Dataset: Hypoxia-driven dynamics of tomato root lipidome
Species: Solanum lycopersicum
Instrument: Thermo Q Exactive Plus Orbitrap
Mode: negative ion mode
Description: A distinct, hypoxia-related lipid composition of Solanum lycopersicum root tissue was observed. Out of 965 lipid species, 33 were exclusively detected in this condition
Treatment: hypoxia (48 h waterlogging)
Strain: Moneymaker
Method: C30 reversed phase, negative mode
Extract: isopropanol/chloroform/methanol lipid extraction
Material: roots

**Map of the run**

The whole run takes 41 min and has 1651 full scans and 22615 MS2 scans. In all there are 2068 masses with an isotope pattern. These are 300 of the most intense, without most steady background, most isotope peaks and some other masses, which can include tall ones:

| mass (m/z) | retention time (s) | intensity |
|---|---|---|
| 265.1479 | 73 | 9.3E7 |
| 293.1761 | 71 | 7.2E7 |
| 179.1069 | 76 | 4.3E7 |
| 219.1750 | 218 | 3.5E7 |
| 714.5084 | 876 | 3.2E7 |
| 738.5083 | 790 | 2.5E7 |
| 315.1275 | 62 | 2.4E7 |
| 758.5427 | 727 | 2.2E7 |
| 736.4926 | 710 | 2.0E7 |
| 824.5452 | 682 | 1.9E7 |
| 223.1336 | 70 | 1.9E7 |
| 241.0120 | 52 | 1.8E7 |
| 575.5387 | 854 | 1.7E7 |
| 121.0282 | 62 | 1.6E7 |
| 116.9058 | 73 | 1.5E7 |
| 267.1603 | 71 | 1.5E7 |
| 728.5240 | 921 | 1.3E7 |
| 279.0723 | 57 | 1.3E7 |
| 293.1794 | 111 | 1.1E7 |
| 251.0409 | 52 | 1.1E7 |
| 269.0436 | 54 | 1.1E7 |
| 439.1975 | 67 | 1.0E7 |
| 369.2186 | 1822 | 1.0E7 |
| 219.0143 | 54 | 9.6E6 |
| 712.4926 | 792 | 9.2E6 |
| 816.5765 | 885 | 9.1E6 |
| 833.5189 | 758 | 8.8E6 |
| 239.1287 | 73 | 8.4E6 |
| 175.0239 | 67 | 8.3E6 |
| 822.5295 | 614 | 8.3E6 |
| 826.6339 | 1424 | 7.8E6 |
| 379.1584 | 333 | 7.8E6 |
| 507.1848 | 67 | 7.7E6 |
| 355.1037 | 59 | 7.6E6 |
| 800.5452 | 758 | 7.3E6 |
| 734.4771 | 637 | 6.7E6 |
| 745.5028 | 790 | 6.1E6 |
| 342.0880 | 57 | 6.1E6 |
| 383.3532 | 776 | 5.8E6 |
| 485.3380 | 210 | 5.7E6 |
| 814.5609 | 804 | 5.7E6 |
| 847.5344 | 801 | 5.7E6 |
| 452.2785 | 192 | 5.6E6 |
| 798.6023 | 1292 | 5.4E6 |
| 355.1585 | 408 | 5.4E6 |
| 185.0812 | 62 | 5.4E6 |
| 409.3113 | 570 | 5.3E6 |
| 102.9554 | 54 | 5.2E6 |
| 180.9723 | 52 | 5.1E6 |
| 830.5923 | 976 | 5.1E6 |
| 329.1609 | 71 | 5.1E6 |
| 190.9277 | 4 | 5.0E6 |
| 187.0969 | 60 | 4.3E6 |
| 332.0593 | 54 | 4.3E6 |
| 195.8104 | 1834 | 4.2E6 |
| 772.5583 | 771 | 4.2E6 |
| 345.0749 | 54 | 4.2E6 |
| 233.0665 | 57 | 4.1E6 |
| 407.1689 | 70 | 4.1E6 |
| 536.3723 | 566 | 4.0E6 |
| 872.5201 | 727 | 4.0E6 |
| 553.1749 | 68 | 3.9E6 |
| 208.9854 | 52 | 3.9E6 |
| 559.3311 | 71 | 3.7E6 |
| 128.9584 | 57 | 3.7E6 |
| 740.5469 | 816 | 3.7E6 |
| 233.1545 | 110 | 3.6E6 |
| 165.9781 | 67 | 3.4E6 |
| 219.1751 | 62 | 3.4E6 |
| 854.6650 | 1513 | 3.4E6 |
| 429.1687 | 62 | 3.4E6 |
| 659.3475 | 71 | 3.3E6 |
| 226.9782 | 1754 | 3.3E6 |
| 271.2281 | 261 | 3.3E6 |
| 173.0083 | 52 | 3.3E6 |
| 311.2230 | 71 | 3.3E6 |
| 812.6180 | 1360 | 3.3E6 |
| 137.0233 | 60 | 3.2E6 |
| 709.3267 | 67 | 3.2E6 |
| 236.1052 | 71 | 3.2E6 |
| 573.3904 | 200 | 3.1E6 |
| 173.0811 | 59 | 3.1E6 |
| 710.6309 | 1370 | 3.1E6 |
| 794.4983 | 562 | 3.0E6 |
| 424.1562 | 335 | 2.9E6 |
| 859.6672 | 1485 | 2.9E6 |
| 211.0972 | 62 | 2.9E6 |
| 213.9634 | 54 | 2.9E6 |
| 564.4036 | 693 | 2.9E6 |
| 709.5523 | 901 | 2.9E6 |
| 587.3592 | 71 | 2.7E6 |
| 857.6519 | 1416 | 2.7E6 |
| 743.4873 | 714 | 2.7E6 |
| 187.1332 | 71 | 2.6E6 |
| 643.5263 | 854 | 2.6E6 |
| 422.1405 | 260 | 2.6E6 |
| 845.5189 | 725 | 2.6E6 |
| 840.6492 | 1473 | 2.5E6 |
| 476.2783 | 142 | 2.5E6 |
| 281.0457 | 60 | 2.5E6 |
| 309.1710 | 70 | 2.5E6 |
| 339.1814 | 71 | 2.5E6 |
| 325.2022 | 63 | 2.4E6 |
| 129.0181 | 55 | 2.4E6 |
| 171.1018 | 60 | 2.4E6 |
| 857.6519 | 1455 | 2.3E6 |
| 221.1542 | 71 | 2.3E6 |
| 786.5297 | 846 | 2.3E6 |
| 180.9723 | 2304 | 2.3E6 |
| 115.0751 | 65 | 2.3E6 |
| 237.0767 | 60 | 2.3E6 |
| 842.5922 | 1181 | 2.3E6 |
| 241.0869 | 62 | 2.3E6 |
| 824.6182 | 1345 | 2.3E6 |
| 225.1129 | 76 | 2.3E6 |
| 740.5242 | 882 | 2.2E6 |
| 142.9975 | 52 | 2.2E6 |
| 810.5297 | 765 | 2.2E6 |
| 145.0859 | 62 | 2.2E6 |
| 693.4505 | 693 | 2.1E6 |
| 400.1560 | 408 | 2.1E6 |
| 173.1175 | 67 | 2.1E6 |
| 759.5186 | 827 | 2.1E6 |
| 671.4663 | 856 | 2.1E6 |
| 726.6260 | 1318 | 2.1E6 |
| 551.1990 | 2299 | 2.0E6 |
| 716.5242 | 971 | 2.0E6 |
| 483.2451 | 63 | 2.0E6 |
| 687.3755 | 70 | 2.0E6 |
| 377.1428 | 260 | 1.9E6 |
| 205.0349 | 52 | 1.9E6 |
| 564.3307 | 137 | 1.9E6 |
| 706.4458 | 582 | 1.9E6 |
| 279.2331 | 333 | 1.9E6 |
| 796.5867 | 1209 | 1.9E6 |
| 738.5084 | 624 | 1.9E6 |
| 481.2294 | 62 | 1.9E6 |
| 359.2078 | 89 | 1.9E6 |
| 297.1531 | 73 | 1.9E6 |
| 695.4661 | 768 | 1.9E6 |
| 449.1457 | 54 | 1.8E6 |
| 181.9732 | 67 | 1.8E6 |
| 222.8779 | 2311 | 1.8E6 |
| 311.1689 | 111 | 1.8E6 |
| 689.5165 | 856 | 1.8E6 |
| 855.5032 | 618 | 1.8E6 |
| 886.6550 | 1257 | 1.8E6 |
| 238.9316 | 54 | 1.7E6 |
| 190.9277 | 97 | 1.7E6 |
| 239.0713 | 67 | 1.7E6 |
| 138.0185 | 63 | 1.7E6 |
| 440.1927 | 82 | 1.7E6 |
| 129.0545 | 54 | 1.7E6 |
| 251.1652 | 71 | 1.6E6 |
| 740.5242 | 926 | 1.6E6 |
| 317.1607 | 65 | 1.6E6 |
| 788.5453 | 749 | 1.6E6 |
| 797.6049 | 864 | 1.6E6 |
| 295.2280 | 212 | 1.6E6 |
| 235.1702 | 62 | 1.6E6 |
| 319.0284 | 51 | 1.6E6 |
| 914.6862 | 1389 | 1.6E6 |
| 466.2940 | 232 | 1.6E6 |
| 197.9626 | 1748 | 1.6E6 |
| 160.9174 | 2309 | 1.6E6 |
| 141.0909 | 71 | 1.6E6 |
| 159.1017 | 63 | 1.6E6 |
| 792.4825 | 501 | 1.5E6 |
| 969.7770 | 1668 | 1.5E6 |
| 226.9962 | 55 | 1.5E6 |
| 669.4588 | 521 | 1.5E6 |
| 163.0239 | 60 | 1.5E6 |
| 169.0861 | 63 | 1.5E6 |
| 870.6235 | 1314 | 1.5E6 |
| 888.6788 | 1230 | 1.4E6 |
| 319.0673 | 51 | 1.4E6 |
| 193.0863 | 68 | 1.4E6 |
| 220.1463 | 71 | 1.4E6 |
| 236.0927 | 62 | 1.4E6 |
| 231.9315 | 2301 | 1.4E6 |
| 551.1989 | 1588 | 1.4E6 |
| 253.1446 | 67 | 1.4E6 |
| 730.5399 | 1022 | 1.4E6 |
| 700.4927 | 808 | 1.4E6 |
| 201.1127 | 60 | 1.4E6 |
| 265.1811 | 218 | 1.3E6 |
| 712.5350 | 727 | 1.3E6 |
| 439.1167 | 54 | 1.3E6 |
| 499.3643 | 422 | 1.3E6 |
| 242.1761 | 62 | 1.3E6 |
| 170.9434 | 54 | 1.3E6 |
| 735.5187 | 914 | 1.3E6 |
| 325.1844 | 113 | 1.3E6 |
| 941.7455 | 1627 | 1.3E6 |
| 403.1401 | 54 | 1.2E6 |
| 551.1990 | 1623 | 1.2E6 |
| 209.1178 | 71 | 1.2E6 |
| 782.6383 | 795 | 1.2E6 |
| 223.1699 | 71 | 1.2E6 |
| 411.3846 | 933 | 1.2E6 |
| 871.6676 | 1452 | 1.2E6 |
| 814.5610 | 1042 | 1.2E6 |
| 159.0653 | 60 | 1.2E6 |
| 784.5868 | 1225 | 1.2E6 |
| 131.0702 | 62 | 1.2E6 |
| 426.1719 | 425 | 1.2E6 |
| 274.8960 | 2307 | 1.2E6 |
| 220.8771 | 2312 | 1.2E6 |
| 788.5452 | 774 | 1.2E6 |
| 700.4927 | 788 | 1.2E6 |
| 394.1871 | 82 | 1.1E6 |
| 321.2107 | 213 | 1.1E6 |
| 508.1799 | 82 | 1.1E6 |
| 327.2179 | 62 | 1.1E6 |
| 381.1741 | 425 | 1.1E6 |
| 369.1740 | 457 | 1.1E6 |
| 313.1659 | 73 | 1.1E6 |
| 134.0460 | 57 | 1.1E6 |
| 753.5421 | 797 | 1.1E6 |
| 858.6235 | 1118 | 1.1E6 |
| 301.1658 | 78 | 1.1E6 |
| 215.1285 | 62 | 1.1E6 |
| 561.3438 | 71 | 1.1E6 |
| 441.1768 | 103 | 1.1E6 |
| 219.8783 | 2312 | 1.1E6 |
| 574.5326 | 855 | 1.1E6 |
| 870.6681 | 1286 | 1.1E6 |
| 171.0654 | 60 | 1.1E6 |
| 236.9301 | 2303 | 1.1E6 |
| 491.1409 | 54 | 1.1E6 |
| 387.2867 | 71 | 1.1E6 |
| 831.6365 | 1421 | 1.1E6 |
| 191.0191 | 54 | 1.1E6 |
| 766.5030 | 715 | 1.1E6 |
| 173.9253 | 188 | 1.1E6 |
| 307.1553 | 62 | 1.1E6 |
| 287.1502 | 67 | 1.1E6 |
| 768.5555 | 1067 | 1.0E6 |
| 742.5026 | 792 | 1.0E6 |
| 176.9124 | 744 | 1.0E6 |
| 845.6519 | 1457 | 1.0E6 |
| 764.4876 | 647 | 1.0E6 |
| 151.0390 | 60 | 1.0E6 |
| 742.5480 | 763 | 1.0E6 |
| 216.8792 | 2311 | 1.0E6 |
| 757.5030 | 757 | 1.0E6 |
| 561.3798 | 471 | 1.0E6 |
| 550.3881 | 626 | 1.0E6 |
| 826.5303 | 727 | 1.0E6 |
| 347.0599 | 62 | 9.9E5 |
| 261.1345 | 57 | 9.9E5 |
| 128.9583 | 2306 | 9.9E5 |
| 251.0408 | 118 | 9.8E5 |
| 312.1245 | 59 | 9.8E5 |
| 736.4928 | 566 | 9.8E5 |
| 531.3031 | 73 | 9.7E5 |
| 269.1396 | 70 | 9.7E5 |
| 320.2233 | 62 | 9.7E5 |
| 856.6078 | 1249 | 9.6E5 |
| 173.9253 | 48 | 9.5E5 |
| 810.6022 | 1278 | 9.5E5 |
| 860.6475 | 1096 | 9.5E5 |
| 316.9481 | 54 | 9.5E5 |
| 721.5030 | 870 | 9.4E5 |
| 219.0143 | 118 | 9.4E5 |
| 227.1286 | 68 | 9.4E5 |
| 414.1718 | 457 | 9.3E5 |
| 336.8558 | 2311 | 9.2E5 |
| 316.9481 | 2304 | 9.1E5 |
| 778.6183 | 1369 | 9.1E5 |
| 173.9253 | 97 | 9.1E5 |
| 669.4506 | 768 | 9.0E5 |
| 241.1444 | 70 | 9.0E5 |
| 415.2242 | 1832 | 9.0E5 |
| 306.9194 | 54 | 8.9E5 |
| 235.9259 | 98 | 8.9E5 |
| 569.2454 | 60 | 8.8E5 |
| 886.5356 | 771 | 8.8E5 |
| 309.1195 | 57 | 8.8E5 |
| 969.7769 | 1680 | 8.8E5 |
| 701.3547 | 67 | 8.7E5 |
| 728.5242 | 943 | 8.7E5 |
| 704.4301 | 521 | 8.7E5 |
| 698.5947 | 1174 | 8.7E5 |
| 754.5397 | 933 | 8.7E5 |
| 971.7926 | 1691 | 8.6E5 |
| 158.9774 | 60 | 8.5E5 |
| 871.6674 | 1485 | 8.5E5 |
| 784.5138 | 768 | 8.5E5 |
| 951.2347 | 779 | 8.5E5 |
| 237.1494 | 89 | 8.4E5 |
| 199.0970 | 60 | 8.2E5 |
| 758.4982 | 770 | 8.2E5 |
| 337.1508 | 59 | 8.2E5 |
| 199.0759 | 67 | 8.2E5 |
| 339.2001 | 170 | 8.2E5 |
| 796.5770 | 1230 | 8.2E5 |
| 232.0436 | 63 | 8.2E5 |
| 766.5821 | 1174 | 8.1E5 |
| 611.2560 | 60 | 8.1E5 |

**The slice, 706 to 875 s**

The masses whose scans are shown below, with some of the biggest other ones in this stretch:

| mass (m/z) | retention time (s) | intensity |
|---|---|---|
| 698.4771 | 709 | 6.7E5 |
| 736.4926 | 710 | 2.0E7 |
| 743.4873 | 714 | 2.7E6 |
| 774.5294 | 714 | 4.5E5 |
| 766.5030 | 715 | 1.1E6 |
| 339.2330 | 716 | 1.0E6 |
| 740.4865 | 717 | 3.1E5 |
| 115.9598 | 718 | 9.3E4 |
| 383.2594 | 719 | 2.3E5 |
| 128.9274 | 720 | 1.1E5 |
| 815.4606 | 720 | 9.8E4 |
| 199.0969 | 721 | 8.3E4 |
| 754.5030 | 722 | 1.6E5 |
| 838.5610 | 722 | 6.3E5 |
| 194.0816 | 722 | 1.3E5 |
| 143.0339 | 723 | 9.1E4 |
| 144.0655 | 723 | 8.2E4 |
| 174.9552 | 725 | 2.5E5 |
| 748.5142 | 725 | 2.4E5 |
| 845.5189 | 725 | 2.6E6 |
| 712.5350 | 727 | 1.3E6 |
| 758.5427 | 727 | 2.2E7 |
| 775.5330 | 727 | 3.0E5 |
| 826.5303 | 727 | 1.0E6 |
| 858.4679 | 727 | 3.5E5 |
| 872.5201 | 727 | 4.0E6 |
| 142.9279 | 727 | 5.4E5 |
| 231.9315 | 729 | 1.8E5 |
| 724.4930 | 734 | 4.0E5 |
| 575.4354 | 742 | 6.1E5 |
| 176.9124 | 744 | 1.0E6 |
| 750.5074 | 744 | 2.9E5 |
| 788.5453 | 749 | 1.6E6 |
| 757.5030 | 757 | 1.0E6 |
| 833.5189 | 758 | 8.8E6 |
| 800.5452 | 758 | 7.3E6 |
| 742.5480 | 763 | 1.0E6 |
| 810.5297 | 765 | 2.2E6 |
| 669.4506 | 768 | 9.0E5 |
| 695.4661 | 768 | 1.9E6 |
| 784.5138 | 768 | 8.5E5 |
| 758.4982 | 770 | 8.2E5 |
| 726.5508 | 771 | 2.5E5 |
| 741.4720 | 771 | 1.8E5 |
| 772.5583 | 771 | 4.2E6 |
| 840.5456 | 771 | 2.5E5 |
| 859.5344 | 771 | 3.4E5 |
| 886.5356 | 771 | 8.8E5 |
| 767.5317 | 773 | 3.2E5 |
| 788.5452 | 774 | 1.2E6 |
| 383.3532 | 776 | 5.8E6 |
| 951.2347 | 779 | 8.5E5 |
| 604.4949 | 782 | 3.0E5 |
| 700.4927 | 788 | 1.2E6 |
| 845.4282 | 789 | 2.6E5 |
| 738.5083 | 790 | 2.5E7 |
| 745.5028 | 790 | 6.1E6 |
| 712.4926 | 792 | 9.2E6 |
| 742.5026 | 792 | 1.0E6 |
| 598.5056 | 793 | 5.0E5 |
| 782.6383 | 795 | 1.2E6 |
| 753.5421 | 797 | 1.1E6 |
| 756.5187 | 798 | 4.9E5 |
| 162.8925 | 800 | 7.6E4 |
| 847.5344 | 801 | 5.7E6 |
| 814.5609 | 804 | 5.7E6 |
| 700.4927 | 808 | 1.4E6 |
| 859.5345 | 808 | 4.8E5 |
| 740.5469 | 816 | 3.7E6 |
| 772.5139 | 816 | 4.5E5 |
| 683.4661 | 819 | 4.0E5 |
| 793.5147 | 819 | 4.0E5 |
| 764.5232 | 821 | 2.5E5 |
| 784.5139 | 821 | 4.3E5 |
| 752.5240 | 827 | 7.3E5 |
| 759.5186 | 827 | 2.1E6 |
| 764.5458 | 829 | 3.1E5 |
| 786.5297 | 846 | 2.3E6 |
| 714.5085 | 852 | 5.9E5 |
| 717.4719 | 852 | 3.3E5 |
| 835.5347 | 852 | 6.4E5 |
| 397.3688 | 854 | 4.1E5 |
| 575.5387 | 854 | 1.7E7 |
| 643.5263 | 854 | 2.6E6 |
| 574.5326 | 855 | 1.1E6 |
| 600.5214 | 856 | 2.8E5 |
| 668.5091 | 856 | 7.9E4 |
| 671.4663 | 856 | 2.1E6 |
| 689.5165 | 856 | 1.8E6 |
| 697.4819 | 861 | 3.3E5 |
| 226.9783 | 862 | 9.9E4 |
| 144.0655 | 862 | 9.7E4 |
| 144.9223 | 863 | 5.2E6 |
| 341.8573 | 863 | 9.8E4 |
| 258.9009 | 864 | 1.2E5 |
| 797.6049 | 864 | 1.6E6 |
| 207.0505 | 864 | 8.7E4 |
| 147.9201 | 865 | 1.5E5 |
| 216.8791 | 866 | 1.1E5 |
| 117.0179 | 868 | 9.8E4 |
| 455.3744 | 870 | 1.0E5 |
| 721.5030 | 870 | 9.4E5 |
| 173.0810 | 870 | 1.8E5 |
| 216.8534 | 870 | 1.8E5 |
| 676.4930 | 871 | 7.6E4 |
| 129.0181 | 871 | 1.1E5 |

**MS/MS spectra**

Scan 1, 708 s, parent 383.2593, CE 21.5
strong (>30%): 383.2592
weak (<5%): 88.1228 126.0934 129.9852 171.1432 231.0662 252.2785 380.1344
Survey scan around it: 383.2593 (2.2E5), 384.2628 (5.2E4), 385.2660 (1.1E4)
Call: The ion is C25H35O3-. A better scan would help confirm this.

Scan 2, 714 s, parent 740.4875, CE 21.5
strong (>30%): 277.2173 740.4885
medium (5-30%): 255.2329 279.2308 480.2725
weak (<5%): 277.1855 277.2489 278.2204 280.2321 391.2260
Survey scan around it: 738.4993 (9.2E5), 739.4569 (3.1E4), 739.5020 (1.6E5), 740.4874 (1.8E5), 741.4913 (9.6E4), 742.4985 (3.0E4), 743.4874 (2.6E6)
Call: Tentatively CCC=CCC=CCC=CCCCCCCCCCC(=O)OCC(COP(=O)(O)OCCNC(=O)CCCCCCCCCCC)OC(=O)CC or a related isomer (C40H72NO9P, [M-H]-). Estimated probability 0.53.
Peaks: 255.2329: C16H31O2- | 277.2173: C18H29O2- | 480.2725: C22H43NO8P- | 740.4885: C40H71NO9P- precursor

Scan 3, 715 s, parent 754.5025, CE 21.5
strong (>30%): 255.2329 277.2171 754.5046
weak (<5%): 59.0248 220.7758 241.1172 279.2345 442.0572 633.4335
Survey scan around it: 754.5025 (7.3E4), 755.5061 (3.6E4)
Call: Ion C41H73NO9P-, likely [M-H]- of C41H74NO9P; structure open. Estimated probability 0.87.
Peaks: 255.2329: C16H31O2- | 277.2171: C18H29O2- | 754.5046: C41H73NO9P- precursor
Structure candidates for C41H74NO9P [M-H]-, most likely first: CCC=CCC=CCC=CCCCCCCCC(=O)OC(COC(=O)CCCCCCCCCCCCCCC)COP(=O)(O)OCCNC(C)=O (in silico) 0.08 | CCC=CCC=CCC=CCCCCCCCC(=O)OCC(COP(=O)(O)OCCNC(=O)CCCCC)OC(=O)CCCCCCCCCCC 0.05 | none of these 0.87

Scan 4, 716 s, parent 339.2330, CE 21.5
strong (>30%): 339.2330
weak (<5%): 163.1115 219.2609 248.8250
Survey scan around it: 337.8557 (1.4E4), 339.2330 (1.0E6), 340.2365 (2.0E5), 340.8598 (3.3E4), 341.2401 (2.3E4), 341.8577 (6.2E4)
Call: Best ion formula, uncertain: C23H31O2-.

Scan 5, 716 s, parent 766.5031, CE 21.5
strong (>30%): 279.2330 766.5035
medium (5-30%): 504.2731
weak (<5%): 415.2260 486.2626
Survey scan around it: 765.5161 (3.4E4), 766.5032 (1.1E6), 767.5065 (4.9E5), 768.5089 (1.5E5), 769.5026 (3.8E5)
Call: Ion C42H73NO9P-, likely [M-H]- of C42H74NO9P; structure open. Estimated probability 0.77.
Peaks: 279.2330: C18H31O2- | 504.2731: C24H43NO8P- | 766.5035: C42H73NO9P- precursor
Structure candidates for C42H74NO9P [M-H]-, most likely first: CCCCCC=CCC=CCCCCCCCC(=O)OCC(COP(=O)(O)OCCNC=O)OC(=O)CCCCCCCC=CCC=CCCCCC (in silico) 0.15 | none of these 0.85

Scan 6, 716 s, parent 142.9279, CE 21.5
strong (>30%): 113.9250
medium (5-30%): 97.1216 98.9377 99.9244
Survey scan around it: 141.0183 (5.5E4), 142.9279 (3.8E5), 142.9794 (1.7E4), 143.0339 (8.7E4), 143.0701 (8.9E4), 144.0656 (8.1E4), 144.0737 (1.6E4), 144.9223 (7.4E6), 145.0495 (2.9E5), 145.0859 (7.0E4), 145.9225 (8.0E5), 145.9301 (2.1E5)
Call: Reads as inorganic or metal-containing ion. Estimated probability 0.80.

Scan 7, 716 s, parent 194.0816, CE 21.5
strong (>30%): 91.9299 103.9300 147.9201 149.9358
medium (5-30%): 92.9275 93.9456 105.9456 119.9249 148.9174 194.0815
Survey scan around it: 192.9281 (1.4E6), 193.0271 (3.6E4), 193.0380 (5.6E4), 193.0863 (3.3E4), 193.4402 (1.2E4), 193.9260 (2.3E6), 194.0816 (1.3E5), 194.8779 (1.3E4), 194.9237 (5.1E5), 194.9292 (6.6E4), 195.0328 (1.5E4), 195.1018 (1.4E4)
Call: Reads as inorganic or metal-containing ion. Estimated probability 0.80. The spectrum may be mixed.

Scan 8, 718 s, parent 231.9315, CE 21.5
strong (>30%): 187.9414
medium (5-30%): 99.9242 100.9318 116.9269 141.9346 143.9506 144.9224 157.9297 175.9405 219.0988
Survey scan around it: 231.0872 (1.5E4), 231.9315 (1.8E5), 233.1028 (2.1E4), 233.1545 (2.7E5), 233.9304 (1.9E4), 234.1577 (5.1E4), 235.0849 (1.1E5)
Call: Reads as inorganic or metal-containing ion. Estimated probability 0.80.

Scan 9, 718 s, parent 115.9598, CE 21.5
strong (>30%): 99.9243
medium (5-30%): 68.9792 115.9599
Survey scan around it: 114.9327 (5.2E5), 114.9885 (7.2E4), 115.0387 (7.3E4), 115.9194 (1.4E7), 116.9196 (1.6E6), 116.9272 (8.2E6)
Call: Reads as inorganic or metal-containing ion. A better scan would help confirm this. Estimated probability 0.78. The spectrum may be mixed.

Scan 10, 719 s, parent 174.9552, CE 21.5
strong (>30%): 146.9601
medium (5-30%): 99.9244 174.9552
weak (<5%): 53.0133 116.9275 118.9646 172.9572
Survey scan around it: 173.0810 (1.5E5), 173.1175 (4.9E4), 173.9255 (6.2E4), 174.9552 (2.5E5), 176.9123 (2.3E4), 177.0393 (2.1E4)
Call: Best ion formula, uncertain: C4ClN2O4-. Estimated probability 0.63.
Peaks: 118.9646: C2ClN2O2- (C2O2 lost) | 146.9601: C3ClN2O3- (CO lost) | 174.9552: C4ClN2O4- precursor
Structure candidates for C4HClN2O4 [M-H]-, most likely first: 1-chloro-1,3-diazinane-2,4,5,6-tetrone, O=C1NC(=O)N(Cl)C(=O)C1=O 0.13 | O=C1NC(=O)C(=O)N(Cl)C1=O (in silico) 0.09 | none of these 0.78

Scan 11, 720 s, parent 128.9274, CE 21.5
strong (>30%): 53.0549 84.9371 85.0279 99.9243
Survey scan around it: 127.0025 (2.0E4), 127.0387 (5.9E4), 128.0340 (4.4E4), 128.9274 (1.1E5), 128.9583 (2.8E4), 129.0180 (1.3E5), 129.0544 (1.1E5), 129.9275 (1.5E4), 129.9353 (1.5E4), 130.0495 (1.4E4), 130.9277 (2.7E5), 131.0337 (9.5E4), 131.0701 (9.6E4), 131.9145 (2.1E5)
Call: Reads as inorganic or metal-containing ion. A better scan would help confirm this. Estimated probability 0.78. The spectrum may be mixed.

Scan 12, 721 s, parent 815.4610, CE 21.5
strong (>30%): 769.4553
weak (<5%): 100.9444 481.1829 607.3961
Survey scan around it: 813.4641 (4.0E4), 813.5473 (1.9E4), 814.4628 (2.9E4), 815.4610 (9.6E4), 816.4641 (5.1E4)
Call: Best ion formula, uncertain: C45H67O13-. A better scan would help confirm this. Estimated probability 0.83.
Peaks: 769.4553: C44H65O11- (CH2O2 lost)

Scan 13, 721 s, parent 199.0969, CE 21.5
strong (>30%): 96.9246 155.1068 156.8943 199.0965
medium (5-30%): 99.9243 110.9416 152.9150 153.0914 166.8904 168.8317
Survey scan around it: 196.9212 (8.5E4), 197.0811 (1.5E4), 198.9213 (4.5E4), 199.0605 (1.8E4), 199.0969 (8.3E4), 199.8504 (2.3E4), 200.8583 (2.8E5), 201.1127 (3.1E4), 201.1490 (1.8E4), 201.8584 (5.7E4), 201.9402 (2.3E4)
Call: Losses from the precursor: CO2 to 155.1068, CH2O2 to 153.0914. No confident formula. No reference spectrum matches.

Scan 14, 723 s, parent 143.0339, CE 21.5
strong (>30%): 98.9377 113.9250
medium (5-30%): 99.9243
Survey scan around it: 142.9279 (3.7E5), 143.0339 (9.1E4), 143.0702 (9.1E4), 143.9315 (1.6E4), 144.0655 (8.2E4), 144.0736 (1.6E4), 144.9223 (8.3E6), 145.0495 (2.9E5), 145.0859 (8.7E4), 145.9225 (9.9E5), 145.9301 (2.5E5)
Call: Reads as inorganic or metal-containing ion. Estimated probability 0.80. The spectrum may be mixed.

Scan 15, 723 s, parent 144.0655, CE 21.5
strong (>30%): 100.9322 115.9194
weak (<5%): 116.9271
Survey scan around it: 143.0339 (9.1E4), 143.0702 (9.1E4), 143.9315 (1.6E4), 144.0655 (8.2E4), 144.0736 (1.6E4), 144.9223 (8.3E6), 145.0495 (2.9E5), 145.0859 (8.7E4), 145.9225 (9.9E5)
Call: Reads as inorganic or metal-containing ion. Estimated probability 0.80.

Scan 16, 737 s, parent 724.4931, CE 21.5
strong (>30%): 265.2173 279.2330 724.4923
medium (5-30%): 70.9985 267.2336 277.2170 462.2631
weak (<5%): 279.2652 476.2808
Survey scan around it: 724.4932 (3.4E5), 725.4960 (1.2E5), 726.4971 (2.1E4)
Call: Ion C40H71NO8P-, likely [M-H]- of C40H72NO8P; structure open. Estimated probability 1.00.
Peaks: 265.2173: C17H29O2- | 267.2336: C17H31O2- | 277.2170: C18H29O2- | 279.2330: C18H31O2- | 462.2631: C22H41NO7P- | 724.4923: C40H71NO8P- precursor

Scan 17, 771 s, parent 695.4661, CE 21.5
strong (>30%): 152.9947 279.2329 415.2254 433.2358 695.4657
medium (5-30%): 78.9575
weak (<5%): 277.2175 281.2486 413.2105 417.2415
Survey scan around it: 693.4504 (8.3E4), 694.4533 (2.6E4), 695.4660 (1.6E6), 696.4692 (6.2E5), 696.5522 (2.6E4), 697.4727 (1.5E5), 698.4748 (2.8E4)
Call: The fragments point to phosphatidic acid: PA 18:2_18:2, C39H69O8P, [M-H]-.
Peaks: 279.2329: C18H31O2- | 413.2105: C21H34O6P- | 415.2254: C21H36O6P- | 417.2415: C21H38O6P- | 433.2358: C21H38O7P- | 695.4657: C39H68O8P- precursor

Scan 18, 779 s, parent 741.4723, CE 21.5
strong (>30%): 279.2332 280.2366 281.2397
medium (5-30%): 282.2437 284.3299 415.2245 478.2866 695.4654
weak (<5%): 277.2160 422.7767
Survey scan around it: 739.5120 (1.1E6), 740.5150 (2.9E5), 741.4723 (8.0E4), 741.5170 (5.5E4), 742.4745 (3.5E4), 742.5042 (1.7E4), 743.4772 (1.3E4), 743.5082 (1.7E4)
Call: Appears at about the same time as scan 17, and the two masses fit one molecule, C39H69O8P, as [M-H]- there and [M+HCOO]- here. So this ion is probably C40H70O10P-.
Peaks: 279.2332: C18H31O2- | 415.2245: C21H36O6P- | 695.4654: C39H68O8P- (CH2O2 lost)

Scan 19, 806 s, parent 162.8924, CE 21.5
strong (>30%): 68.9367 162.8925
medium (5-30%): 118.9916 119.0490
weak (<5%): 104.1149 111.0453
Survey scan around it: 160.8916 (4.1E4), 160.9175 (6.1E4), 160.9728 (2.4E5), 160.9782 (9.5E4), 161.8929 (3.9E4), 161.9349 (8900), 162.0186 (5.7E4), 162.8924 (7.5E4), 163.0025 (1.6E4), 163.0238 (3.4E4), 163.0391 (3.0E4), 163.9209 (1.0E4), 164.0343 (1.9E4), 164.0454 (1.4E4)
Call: Reads as inorganic or metal-containing ion. A better scan would help confirm this. Estimated probability 0.78. The spectrum may be mixed.

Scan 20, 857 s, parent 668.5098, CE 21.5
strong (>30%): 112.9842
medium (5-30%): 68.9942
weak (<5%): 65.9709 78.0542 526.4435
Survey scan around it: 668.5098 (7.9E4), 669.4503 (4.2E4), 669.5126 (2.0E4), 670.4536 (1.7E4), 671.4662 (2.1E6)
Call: Reads as inorganic or metal-containing ion. Estimated probability 0.65.

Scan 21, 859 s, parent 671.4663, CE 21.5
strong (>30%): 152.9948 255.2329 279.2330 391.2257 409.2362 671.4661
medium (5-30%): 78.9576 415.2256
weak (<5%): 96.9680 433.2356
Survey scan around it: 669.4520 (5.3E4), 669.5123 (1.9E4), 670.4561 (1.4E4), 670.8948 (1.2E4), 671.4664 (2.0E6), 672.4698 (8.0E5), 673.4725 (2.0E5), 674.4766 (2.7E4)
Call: The fragments point to phosphatidic acid: PA 16:0_18:2, C37H69O8P, [M-H]-.
Peaks: 255.2329: C16H31O2- | 279.2330: C18H31O2- | 391.2257: C19H36O6P- | 409.2362: C19H38O7P- | 415.2256: C21H36O6P- | 671.4661: C37H68O8P- precursor

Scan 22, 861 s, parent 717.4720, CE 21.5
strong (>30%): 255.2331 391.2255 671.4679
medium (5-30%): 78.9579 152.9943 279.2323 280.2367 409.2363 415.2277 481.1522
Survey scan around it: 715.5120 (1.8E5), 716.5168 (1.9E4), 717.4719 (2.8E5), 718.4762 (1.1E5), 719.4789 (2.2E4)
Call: Comes out with scan 21, and together they fit one molecule, C37H69O8P, as [M-H]- there and [M+HCOO]- here. The ion is then C38H70O10P-.

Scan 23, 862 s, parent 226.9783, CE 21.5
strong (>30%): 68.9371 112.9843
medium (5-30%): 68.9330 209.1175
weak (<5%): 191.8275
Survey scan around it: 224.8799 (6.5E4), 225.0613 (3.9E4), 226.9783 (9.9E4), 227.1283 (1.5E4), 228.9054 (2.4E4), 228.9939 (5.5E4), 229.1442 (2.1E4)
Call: Reads as inorganic or metal-containing ion. Estimated probability 0.80.

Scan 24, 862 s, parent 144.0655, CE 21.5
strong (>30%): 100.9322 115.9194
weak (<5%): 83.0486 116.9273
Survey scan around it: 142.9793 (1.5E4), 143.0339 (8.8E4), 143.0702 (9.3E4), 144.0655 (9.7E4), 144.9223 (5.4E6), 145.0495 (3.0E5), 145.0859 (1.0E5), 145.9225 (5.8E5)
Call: Reads as inorganic or metal-containing ion. Estimated probability 0.80.

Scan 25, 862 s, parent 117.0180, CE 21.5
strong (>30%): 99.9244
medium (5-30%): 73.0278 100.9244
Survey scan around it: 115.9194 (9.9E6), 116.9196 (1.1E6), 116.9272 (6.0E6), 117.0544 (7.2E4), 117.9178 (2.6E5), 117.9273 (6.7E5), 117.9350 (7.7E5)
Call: Reads as inorganic or metal-containing ion. Estimated probability 0.80. The spectrum may be mixed.

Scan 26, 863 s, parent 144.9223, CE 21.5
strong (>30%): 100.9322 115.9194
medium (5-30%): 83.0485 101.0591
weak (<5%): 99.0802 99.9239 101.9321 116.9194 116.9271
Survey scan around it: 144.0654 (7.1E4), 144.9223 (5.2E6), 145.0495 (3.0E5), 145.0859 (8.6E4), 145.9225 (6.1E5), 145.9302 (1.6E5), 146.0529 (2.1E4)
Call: Reads as inorganic or metal-containing ion. Estimated probability 0.80.

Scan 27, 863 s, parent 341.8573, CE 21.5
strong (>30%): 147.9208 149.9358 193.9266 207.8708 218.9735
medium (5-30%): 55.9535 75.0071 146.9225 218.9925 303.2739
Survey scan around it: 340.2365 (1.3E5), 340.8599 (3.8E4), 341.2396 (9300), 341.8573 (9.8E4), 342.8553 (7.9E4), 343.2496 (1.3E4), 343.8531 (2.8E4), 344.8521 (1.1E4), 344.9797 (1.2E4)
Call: Reads as inorganic or metal-containing ion. Estimated probability 0.80.

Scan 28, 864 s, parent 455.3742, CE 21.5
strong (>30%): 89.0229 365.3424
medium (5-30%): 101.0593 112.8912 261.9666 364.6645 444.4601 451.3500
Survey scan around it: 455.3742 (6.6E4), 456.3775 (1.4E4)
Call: Best ion formula, uncertain: C27H51O5-. A better scan would help confirm this.

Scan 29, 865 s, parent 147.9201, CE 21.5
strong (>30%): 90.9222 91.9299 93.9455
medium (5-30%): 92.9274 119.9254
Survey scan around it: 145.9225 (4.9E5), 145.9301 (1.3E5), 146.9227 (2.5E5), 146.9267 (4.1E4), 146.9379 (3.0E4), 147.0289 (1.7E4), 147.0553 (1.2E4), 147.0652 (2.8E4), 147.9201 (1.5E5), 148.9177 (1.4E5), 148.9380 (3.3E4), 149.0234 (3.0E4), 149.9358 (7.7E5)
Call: Reads as inorganic or metal-containing ion. Estimated probability 0.80.

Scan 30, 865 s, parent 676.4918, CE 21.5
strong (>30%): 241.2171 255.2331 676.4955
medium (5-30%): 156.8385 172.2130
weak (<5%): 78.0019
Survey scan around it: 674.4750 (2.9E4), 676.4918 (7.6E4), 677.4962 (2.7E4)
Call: Probably PE 31:0, C36H72NO8P, as [M-H]-. Estimated probability 0.72.
Peaks: 241.2171: C15H29O2- | 255.2331: C16H31O2- | 676.4955: C36H71NO8P- precursor

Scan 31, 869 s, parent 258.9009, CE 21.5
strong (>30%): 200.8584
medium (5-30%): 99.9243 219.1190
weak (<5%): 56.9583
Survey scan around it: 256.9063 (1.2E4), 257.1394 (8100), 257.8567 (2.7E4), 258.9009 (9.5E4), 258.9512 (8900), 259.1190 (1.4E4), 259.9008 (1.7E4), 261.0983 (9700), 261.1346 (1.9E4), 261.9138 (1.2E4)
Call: Reads as inorganic or metal-containing ion. A better scan would help confirm this. Estimated probability 0.78.

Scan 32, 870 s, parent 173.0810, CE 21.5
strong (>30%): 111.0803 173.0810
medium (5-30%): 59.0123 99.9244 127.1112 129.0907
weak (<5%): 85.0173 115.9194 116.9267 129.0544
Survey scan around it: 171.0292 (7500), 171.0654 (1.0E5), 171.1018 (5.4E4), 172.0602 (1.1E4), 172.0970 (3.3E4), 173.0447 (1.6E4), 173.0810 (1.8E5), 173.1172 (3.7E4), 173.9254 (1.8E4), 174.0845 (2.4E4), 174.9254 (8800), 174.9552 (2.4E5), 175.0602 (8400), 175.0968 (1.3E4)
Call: Reads as inorganic or metal-containing ion. A better scan would help confirm this. Estimated probability 0.78.

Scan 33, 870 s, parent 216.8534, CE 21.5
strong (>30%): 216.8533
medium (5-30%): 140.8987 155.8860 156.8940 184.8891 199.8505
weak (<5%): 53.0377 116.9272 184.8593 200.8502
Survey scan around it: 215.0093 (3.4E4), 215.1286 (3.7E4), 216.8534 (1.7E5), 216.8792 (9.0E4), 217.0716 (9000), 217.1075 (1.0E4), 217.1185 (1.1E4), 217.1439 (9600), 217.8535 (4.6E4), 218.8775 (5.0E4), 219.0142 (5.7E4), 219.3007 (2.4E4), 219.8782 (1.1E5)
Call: Reads as inorganic or metal-containing ion. Estimated probability 0.80.

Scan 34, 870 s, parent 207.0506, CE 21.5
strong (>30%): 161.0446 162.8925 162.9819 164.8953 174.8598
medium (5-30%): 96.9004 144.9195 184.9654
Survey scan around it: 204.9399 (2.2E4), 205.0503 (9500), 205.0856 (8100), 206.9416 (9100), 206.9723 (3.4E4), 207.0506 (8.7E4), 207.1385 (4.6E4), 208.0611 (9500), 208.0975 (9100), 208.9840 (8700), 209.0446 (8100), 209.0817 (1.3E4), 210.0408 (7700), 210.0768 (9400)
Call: Reads as inorganic or metal-containing ion. Estimated probability 0.80. The spectrum may be mixed.

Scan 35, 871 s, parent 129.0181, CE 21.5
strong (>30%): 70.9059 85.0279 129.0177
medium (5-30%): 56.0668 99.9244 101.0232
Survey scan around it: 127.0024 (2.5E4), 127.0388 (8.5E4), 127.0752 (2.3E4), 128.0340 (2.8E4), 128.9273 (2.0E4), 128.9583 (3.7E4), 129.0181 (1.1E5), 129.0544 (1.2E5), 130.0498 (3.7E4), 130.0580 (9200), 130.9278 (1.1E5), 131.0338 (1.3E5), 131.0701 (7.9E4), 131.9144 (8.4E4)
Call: Losses from the precursor: CO2 to 85.0279. No confident formula. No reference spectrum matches. The spectrum may be mixed.

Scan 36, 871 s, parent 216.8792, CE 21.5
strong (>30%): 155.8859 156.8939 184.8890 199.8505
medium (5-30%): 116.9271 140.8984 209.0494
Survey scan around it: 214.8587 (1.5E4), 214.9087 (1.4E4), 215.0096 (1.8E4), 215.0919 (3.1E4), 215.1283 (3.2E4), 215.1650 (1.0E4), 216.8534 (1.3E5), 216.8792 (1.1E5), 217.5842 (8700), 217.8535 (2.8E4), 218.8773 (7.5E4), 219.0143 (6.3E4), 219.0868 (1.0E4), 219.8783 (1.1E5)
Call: Reads as inorganic or metal-containing ion. Estimated probability 0.80. The spectrum may be mixed.

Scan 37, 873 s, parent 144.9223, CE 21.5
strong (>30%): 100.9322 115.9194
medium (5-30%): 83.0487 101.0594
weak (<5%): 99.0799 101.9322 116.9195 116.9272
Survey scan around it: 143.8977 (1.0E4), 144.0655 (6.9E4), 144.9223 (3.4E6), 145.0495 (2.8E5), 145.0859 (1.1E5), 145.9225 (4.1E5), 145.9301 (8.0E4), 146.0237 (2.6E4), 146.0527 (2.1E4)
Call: Reads as inorganic or metal-containing ion. Estimated probability 0.80.

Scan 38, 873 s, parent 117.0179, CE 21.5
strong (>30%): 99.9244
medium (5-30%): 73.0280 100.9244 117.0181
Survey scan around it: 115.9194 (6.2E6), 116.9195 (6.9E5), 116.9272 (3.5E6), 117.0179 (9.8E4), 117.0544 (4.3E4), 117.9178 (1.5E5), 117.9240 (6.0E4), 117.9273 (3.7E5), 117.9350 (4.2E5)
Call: Reads as inorganic or metal-containing ion. Estimated probability 0.80. The spectrum may be mixed.

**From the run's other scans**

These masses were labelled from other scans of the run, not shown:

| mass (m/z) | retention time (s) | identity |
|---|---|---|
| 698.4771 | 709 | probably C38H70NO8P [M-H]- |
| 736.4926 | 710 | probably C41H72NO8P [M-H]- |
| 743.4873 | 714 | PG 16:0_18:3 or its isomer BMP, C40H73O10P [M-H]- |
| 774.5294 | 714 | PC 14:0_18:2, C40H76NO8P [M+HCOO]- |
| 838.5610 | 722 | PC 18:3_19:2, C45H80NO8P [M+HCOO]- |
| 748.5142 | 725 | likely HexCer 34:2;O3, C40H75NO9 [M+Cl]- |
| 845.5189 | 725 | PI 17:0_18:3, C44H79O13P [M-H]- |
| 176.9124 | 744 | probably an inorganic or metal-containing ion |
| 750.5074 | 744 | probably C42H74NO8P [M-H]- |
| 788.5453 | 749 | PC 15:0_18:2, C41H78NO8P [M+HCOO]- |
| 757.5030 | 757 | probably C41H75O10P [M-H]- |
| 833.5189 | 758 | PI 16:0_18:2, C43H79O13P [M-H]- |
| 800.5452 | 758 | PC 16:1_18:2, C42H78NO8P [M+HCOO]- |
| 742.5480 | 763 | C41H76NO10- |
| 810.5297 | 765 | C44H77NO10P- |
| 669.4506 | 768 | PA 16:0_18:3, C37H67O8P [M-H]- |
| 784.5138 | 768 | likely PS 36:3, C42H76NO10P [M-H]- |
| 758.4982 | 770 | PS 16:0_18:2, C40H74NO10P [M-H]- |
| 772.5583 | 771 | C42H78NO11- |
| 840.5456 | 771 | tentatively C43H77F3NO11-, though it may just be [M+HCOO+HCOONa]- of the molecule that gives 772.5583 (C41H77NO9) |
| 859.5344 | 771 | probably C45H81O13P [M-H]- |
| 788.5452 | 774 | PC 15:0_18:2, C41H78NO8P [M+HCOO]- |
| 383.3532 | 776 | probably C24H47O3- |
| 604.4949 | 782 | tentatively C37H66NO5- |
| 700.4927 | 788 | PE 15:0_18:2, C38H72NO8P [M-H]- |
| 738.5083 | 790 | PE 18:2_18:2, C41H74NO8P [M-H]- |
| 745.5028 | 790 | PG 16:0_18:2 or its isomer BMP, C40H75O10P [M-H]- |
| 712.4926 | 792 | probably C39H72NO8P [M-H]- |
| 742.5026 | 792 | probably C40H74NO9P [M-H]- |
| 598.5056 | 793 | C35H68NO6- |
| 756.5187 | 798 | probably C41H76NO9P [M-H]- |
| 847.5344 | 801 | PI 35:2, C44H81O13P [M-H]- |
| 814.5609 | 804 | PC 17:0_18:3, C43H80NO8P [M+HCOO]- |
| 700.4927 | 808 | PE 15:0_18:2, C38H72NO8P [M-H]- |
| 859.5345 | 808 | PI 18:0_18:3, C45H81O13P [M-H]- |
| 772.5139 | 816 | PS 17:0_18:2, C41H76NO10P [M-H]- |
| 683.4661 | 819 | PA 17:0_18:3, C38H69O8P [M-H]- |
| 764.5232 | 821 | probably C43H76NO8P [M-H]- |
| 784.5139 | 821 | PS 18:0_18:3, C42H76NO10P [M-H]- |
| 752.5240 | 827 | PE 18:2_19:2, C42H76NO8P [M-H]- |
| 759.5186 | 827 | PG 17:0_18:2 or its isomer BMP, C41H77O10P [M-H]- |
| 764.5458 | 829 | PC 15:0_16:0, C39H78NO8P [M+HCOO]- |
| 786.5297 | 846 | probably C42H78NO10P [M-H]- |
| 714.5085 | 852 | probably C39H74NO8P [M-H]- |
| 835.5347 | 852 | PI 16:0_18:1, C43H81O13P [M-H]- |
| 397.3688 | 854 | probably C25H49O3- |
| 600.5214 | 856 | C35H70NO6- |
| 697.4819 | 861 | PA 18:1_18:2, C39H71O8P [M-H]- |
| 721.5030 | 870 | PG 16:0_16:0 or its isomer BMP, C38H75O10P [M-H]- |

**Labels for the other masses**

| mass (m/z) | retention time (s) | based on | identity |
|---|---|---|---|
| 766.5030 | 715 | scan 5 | probably C42H74NO9P [M-H]- |
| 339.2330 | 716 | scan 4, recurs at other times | tentatively C23H31O2- (perhaps background, or a peak's tail) |
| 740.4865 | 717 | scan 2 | tentatively CCC=CCC=CCC=CCCCCCCCCCC(=O)OCC(COP(=O)(O)OCCNC(=O)CCCCCCCCCCC)OC(=O)CC or an isomer, C40H72NO9P [M-H]- |
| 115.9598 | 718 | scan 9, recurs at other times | probably an inorganic or metal-containing ion (perhaps background, or a peak's tail) |
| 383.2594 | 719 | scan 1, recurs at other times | probably C25H35O3- (perhaps background, or a peak's tail) |
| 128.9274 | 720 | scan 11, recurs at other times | probably an inorganic or metal-containing ion (perhaps background, or a peak's tail) |
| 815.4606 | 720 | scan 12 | tentatively C45H67O13- |
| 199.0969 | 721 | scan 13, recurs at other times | not assigned (perhaps background, or a peak's tail) |
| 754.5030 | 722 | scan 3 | probably C41H74NO9P [M-H]- |
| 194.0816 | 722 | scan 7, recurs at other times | probably an inorganic or metal-containing ion (perhaps background, or a peak's tail) |
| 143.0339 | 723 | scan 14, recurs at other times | probably an inorganic or metal-containing ion (perhaps background, or a peak's tail) |
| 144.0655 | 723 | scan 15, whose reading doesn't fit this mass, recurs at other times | not assigned (perhaps background, or a peak's tail) |
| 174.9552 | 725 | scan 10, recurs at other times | tentatively C4ClN2O4- (perhaps background, or a peak's tail) |
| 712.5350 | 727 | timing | probably [M-H]- of the molecule that gives 748.5142 (likely HexCer 34:2;O3) |
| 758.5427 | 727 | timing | probably [M+HCOO]- of the molecule that gives 748.5142 (likely HexCer 34:2;O3) |
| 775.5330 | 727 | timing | probably [M+NO3]- of the molecule that gives 748.5142 (likely HexCer 34:2;O3) |
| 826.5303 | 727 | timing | probably [M+CF3COO]- of the molecule that gives 748.5142 (likely HexCer 34:2;O3) |
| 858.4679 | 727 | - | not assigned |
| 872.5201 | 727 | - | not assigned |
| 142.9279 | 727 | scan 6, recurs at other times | probably an inorganic or metal-containing ion (perhaps background, or a peak's tail) |
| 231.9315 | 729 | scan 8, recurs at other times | probably an inorganic or metal-containing ion (perhaps background, or a peak's tail) |
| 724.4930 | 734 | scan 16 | probably C40H72NO8P [M-H]- |
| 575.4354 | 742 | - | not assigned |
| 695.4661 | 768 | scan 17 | PA 18:2_18:2, C39H69O8P [M-H]- |
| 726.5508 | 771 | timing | probably [M-H]- of the molecule that gives 772.5583 (C41H77NO9) |
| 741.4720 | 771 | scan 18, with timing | probably [M+HCOO]- of the molecule that gives 695.4661 (PA 18:2_18:2) |
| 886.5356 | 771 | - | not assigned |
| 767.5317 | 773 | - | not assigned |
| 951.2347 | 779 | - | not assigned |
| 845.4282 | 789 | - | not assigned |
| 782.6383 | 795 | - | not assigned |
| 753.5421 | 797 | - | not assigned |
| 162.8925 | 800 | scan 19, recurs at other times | probably an inorganic or metal-containing ion (perhaps background, or a peak's tail) |
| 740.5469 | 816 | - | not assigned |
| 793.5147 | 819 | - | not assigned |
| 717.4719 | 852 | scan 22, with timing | probably [M+HCOO]- of the molecule that gives 671.4663 (PA 16:0_18:2) |
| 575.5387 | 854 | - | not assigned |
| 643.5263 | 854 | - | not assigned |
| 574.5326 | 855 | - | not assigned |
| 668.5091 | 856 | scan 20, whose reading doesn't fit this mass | not assigned |
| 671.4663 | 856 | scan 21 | PA 16:0_18:2, C37H69O8P [M-H]- |
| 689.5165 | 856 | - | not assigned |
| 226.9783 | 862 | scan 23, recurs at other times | probably an inorganic or metal-containing ion (perhaps background, or a peak's tail) |
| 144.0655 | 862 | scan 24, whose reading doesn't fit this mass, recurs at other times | not assigned (perhaps background, or a peak's tail) |
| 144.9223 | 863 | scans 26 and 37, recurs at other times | probably an inorganic or metal-containing ion (perhaps background, or a peak's tail) |
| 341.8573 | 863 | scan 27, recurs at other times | probably an inorganic or metal-containing ion (perhaps background, or a peak's tail) |
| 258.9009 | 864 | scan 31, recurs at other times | probably an inorganic or metal-containing ion (perhaps background, or a peak's tail) |
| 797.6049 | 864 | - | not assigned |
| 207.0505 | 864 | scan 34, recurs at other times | probably an inorganic or metal-containing ion (perhaps background, or a peak's tail) |
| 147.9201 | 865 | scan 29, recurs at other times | probably an inorganic or metal-containing ion (perhaps background, or a peak's tail) |
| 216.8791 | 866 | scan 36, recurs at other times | probably an inorganic or metal-containing ion (perhaps background, or a peak's tail) |
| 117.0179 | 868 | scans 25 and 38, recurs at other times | probably an inorganic or metal-containing ion (perhaps background, or a peak's tail) |
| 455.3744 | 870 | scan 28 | tentatively C27H51O5- |
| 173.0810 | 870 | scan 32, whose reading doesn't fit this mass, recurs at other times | not assigned (perhaps background, or a peak's tail) |
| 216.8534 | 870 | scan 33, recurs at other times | probably an inorganic or metal-containing ion (perhaps background, or a peak's tail) |
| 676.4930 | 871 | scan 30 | likely PE 31:0, C36H72NO8P [M-H]- |
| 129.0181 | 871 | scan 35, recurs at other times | not assigned (perhaps background, or a peak's tail) |

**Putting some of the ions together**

- At 725 s, 5 masses probably come from one molecule, likely HexCer 34:2;O3 (C40H75NO9): 748.5142 [M+Cl]-, 712.5350 [M-H]-, 758.5427 [M+HCOO]-, 775.5330 [M+NO3]- and 826.5303 [M+CF3COO]-.
- At 768 s, 2 masses probably come from one molecule, PA 18:2_18:2 (C39H69O8P): 695.4661 [M-H]- and 741.4720 [M+HCOO]-.
- At 771 s, 2 masses probably come from one molecule, C41H77NO9: 772.5583 [M+HCOO]- and 726.5508 [M-H]-.
- At 856 s, 2 masses probably come from one molecule, PA 16:0_18:2 (C37H69O8P): 671.4663 [M-H]- and 717.4719 [M+HCOO]-.